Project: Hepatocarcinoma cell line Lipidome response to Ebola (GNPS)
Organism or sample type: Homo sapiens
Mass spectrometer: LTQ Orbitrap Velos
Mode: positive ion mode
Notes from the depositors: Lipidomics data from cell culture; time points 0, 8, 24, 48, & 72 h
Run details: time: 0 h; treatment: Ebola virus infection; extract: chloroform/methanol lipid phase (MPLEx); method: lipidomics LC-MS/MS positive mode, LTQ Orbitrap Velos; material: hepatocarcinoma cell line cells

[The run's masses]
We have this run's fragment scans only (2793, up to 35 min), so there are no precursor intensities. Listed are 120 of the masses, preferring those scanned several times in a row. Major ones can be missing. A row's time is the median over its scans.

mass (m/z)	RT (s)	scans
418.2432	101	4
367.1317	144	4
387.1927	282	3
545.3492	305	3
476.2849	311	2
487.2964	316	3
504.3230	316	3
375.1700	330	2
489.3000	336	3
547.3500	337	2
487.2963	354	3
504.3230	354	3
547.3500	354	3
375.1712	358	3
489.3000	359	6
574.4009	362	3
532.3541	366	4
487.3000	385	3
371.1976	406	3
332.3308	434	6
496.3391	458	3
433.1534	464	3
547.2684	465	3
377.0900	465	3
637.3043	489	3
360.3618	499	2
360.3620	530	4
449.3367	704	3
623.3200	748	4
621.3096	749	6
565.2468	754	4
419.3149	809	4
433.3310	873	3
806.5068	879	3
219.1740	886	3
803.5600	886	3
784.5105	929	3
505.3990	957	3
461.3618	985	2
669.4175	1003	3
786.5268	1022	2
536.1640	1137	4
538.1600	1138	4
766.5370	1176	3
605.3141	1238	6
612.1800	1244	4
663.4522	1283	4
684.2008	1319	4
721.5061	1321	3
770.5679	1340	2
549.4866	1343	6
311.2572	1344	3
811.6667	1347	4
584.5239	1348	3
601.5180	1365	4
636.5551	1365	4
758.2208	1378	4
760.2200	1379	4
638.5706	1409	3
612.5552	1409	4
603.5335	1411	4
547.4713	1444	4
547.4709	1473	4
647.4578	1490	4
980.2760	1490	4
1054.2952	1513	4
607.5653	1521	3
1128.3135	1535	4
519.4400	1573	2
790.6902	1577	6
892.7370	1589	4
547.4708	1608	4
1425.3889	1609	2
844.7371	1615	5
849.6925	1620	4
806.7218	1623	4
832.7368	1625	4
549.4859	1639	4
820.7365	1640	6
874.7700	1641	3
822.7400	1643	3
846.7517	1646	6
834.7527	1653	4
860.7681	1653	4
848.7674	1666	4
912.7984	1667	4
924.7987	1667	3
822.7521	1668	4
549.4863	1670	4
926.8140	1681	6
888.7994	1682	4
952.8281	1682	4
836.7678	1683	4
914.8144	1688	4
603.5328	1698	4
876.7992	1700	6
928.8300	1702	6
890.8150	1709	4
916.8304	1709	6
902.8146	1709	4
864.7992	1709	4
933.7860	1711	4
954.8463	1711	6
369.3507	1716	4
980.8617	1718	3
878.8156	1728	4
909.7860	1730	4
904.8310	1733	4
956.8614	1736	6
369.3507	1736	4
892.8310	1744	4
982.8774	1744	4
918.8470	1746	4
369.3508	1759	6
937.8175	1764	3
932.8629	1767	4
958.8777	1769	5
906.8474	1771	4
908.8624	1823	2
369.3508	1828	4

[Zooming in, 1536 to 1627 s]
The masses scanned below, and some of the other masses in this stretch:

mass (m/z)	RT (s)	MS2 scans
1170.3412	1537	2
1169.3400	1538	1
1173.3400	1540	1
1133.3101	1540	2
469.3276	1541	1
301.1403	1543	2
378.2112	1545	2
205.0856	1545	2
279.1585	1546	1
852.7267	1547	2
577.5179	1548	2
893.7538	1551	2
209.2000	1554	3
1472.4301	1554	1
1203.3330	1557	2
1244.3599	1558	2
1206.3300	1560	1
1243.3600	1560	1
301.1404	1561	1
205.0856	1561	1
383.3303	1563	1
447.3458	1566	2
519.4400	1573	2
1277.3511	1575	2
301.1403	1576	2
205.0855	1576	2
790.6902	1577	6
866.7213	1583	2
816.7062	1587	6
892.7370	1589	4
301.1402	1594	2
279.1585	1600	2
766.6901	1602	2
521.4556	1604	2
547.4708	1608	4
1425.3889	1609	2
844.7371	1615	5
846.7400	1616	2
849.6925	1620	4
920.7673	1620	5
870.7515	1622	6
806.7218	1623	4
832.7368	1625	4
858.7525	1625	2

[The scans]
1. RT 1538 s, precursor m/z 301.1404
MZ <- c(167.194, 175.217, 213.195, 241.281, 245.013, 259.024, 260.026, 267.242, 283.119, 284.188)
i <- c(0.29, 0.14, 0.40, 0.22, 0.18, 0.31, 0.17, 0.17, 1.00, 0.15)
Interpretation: Tentative composition C16H22NaO4+. A better scan would help confirm this. Some main peaks are unassigned, so the spectrum may be mixed.

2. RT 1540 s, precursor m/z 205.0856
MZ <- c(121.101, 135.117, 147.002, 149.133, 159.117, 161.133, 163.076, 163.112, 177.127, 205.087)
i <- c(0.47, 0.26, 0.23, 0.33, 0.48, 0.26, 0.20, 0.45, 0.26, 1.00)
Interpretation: Tentative composition C12H13O3+. A better scan would help confirm this.

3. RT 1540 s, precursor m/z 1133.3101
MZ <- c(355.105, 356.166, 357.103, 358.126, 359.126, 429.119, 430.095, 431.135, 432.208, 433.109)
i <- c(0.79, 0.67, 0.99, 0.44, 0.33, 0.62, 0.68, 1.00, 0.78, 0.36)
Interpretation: Reads as siloxane background ion. A better scan would help confirm this. Confidence 0.93.

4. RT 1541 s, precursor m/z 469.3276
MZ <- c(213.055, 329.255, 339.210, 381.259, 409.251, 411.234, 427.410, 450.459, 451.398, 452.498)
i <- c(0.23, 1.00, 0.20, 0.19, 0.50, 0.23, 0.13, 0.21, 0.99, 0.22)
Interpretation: Tentative composition C28H46NaO4+. Another ion of the same compound would help confirm this.

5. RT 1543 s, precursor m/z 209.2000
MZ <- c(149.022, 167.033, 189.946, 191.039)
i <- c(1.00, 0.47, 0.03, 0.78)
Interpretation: Tentative composition C13H25N2+. A better scan would help confirm this. Some main peaks are unassigned, so the spectrum may be mixed.

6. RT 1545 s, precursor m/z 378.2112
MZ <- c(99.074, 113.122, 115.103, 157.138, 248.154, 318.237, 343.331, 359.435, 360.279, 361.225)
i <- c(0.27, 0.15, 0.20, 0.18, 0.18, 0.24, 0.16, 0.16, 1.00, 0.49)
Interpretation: Unassigned.

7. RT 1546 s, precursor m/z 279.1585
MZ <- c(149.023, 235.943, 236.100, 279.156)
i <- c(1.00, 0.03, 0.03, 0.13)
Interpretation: Likely formula C16H22O4 ([M+H]+, ion C16H23O4+). Confidence 0.77. Likely class: Benzene and substituted derivatives.
Chance of each structure for C16H22O4 [M+H]+: Dibutyl phthalate, CCCCOC(=O)c1ccccc1C(=O)OCCCC: 27%; Diisobutyl phthalate, CC(C)COC(=O)c1ccccc1C(=O)OCC(C)C: 9%; Octyl hydrogen phthalate, CCCCCCCCOC(=O)c1ccccc1C(=O)O: 7%; something else: 57%
Peaks: 149.023 C8H5O3+; 279.156 precursor

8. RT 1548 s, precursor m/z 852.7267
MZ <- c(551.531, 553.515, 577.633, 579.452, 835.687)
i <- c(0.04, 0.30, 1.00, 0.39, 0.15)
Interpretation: Ion formula C51H98NO8+; adduct and structure open. A better scan would help confirm this.

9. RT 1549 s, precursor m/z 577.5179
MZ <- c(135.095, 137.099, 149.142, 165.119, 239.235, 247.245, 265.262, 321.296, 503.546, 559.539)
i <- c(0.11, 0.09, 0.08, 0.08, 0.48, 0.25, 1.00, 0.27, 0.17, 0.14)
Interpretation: Tentative composition C37H69O4+.

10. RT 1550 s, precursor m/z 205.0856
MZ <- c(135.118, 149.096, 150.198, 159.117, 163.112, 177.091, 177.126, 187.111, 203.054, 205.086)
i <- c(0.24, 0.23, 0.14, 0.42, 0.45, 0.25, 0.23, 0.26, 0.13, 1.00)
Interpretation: Tentative composition C12H13O3+.

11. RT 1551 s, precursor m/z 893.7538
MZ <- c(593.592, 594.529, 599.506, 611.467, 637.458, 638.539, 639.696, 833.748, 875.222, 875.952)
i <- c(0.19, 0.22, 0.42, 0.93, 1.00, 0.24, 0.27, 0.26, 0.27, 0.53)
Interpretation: Ion formula C53H101N2O8+; adduct and structure open. Another ion of the same compound would help confirm this.

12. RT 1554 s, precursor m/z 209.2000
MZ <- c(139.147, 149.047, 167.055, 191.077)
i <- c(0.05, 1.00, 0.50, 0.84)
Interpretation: Tentative composition C13H25N2+. A better scan would help confirm this. Some main peaks are unassigned, so the spectrum may be mixed.

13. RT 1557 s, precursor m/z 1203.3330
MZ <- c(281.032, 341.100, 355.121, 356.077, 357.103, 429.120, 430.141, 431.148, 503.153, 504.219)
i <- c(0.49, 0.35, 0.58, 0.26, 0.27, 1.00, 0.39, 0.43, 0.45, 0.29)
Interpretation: Reads as siloxane background ion. A better scan would help confirm this. Confidence 0.93.

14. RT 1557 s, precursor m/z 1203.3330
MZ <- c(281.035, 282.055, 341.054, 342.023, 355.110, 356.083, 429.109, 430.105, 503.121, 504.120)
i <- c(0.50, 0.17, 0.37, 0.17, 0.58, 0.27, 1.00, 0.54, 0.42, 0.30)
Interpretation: Reads as siloxane background ion. A better scan would help confirm this. Confidence 0.93.

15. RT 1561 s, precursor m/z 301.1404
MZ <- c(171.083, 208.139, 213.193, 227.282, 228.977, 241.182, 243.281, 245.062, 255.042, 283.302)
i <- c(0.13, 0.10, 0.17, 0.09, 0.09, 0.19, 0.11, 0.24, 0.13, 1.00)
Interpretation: Ion formula C16H22NaO4+; adduct and structure open. Another ion of the same compound would help confirm this. Some main peaks are unassigned, so the spectrum may be mixed.

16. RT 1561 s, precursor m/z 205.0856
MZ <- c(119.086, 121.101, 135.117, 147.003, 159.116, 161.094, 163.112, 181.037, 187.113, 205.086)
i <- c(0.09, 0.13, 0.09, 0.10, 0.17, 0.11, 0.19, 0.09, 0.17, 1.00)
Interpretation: Tentative composition C12H13O3+. A better scan would help confirm this.

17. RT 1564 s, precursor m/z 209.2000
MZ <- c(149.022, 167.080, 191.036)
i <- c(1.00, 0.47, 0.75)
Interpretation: Reads as siloxane background ion. A better scan would help confirm this. Confidence 0.93.

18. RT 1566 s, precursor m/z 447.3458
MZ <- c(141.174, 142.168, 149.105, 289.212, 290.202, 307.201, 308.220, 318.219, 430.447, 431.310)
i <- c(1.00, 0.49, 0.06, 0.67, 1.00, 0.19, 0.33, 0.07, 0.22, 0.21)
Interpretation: Tentative composition C28H47O4+. A better scan would help confirm this. Some main peaks are unassigned, so the spectrum may be mixed.

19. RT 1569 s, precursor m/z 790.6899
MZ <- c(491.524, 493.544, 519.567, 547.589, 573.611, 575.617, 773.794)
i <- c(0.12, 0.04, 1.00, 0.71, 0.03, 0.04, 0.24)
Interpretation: Ion formula C49H92NO6+; adduct and structure open. A better scan would help confirm this.

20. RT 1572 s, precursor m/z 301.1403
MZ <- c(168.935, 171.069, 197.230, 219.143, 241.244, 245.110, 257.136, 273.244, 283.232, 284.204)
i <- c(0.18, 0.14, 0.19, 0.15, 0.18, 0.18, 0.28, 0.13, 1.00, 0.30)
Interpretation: Tentative composition C16H22NaO4+. A better scan would help confirm this. Some main peaks are unassigned, so the spectrum may be mixed.

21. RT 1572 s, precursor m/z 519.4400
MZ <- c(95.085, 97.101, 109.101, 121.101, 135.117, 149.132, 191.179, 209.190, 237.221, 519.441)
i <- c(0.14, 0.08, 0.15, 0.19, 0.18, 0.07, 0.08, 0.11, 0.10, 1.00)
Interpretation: Likely formula C33H60O5 ([M+H-H2O]+, ion C33H59O4+). Confidence 0.90. Likely class: Glycerolipids.
Peaks: 95.085 C7H11+; 97.101 C7H13+; 109.101 C8H13+; 121.101 C9H13+; 135.117 C10H15+; 149.132 C11H17+; 191.179 C14H23+; 209.190 C14H25O+; 237.221 C16H29O+; 519.441 precursor

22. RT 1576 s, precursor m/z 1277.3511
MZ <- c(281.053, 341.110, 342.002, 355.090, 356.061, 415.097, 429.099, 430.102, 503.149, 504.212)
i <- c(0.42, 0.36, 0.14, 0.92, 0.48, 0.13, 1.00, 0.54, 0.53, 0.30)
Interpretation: Reads as siloxane background ion. A better scan would help confirm this. Confidence 0.93.

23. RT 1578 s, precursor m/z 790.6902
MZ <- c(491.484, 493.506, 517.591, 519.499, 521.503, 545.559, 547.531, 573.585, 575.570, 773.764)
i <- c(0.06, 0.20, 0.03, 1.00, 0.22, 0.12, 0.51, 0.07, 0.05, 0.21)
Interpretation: Tentative composition C49H92NO6+. A better scan would help confirm this. Confidence 0.78.
Peaks: 491.484 C33H63O2+

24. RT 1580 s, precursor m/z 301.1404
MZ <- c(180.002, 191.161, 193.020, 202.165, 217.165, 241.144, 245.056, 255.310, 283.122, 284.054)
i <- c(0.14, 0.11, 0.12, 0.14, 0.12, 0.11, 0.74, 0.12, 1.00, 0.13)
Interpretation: Tentative composition C16H22NaO4+. A better scan would help confirm this. Some main peaks are unassigned, so the spectrum may be mixed.

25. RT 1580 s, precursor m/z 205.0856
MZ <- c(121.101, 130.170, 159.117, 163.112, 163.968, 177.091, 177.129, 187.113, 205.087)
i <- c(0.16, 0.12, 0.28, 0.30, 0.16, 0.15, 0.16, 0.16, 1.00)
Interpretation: Tentative composition C12H13O3+. A better scan would help confirm this.

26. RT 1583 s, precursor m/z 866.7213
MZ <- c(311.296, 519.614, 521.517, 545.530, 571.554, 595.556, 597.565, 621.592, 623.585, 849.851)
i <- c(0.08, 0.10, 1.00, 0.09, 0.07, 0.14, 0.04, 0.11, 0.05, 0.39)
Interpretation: Tentative composition C55H96NO6+. Confidence 0.77. Likely class: Glycerolipids.
Peaks: 545.530 C37H69O2+

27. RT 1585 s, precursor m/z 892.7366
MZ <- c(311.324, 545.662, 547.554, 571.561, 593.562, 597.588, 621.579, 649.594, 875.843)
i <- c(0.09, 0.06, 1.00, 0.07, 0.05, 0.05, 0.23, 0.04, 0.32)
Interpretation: Tentative composition C57H98NO6+.

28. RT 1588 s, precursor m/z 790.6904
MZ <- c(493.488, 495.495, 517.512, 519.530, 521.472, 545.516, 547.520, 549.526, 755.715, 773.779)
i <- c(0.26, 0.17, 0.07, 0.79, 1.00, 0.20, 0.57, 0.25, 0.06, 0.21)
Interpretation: Tentative composition C49H92NO6+. A better scan would help confirm this.

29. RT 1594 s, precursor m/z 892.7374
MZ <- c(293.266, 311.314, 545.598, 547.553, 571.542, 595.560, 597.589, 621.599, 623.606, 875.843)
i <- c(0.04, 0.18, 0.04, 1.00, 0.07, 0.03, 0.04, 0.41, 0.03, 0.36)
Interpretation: Tentative composition C57H98NO6+.

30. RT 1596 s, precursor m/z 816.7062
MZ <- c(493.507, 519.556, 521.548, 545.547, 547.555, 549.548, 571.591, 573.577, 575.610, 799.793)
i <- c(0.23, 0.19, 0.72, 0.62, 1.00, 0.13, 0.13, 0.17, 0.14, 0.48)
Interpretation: Tentative composition C51H94NO6+. A better scan would help confirm this.

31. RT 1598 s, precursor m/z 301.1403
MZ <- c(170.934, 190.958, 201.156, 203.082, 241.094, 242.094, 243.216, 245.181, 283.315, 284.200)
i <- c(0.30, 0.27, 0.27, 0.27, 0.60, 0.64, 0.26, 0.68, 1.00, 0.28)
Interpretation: Ion formula C16H22NaO4+; adduct and structure open. Another ion of the same compound would help confirm this. Some main peaks are unassigned, so the spectrum may be mixed.

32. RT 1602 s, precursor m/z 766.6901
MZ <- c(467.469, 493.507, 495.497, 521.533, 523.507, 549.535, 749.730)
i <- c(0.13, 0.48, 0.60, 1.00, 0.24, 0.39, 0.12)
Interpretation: Tentative composition C47H92NO6+. A better scan would help confirm this.

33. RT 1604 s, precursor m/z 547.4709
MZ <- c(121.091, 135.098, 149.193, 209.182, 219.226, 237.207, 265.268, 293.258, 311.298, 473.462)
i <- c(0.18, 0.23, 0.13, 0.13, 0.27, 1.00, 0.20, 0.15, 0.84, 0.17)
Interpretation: Ion formula C35H63O4+; adduct and structure open. A better scan would help confirm this. Some main peaks are unassigned, so the spectrum may be mixed.

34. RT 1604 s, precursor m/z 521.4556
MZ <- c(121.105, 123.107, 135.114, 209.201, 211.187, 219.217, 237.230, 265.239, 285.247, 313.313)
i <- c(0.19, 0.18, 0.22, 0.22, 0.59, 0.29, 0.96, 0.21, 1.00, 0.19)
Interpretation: Tentative composition C33H61O4+. A better scan would help confirm this. Some main peaks are unassigned, so the spectrum may be mixed.

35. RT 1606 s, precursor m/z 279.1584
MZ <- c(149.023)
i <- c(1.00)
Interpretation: Likely formula C16H22O4 ([M+H]+, ion C16H23O4+). Confidence 0.89. Likely class: Benzene and substituted derivatives. A better scan would help confirm this.
Chance of each structure for C16H22O4 [M+H]+: Diisobutyl phthalate, CC(C)COC(=O)c1ccccc1C(=O)OCC(C)C: 27%; Octyl hydrogen phthalate, CCCCCCCCOC(=O)c1ccccc1C(=O)O: 6%; Dibutyl phthalate, CCCCOC(=O)c1ccccc1C(=O)OCCCC: 6%; something else: 61%
Peaks: 149.023 C8H5O3+

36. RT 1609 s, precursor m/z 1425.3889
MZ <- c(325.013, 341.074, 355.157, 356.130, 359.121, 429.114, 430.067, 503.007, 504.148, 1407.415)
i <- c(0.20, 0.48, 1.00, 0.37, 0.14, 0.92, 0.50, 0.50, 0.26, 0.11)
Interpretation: Reads as siloxane background ion. A better scan would help confirm this. Confidence 0.93.

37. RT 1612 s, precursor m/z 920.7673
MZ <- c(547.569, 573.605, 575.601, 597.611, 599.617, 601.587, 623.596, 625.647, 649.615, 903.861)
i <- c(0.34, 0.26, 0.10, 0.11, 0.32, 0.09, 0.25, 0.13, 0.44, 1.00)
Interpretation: Tentative composition C59H102NO6+.

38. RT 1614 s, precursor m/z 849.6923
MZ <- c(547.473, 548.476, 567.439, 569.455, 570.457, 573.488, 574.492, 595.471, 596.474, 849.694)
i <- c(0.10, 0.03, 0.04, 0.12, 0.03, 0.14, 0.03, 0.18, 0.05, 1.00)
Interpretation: Tentative composition C53H94NaO6+.
Peaks: 547.473 C35H63O4+; 573.488 C37H65O4+; 849.694 precursor

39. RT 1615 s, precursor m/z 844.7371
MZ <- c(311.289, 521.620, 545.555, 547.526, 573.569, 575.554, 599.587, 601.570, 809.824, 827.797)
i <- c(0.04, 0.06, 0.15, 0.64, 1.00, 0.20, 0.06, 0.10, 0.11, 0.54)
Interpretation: Ion formula C53H98NO6+; adduct and structure open. A better scan would help confirm this.

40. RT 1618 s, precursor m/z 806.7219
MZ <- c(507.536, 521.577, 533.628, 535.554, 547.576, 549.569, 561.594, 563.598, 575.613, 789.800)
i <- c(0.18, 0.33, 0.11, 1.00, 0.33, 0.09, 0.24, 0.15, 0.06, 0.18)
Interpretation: Tentative composition C50H96NO6+. A better scan would help confirm this.

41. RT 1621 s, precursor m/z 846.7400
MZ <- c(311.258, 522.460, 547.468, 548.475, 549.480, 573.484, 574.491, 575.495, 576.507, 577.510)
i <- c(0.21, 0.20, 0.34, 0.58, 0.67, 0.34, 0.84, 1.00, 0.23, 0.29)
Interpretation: No annotation.

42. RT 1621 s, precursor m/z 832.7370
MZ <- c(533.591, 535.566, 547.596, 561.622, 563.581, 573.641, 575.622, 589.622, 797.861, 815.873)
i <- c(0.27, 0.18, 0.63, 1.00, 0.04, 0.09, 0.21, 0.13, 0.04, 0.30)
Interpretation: Tentative composition C52H98NO6+.

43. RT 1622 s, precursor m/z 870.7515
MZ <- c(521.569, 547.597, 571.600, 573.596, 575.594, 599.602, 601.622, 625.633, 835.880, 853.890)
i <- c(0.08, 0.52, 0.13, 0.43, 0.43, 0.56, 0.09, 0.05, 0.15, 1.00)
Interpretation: Ion formula C55H100NO6+; adduct and structure open. A better scan would help confirm this.

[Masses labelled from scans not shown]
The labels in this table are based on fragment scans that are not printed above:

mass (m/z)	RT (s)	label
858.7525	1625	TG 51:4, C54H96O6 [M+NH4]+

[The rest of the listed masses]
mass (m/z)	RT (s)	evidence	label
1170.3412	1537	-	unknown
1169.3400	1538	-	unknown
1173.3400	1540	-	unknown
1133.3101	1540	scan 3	probably a siloxane background ion
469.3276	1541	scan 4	tentatively C28H46NaO4+
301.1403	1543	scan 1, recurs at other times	tentatively C16H22NaO4+ (the spectrum may be mixed) (perhaps background, or a peak's tail)
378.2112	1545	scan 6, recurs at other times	unknown (perhaps background, or a peak's tail)
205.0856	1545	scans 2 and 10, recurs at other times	tentatively C12H13O3+ (perhaps background, or a peak's tail)
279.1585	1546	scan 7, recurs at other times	probably C16H22O4 [M+H]+ (perhaps background, or a peak's tail)
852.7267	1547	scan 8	probably C51H98NO8+
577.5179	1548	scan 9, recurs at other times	tentatively C37H69O4+ (perhaps background, or a peak's tail)
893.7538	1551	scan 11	probably C53H101N2O8+
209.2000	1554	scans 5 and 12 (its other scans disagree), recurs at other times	tentatively C13H25N2+ (the spectrum may be mixed) (perhaps background, or a peak's tail)
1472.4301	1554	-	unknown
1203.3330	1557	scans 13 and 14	probably a siloxane background ion
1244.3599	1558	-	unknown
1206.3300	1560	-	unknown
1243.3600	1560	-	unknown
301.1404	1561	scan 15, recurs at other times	probably C16H22NaO4+ (the spectrum may be mixed) (perhaps background, or a peak's tail)
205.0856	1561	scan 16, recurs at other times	tentatively C12H13O3+ (perhaps background, or a peak's tail)
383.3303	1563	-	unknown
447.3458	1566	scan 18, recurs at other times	tentatively C28H47O4+ (the spectrum may be mixed) (perhaps background, or a peak's tail)
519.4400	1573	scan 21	probably C33H60O5 [M+H-H2O]+
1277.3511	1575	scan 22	probably a siloxane background ion
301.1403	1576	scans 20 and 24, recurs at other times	tentatively C16H22NaO4+ (the spectrum may be mixed) (perhaps background, or a peak's tail)
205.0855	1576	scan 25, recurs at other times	tentatively C12H13O3+ (perhaps background, or a peak's tail)
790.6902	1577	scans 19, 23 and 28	probably C49H92NO6+
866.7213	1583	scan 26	tentatively C55H96NO6+
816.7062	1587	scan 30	tentatively C51H94NO6+
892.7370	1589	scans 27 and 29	tentatively C57H98NO6+
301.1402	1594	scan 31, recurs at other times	probably C16H22NaO4+ (the spectrum may be mixed) (perhaps background, or a peak's tail)
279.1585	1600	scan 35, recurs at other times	probably C16H22O4 [M+H]+ (perhaps background, or a peak's tail)
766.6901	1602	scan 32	tentatively C47H92NO6+
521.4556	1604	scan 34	tentatively C33H61O4+ (the spectrum may be mixed)
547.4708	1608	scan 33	probably C35H63O4+ (the spectrum may be mixed)
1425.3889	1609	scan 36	probably a siloxane background ion
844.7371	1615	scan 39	probably C53H98NO6+
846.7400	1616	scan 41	unknown
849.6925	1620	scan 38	tentatively C53H94NaO6+
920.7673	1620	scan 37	tentatively C59H102NO6+
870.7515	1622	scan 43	probably C55H100NO6+
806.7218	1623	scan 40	tentatively C50H96NO6+
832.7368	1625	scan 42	tentatively C52H98NO6+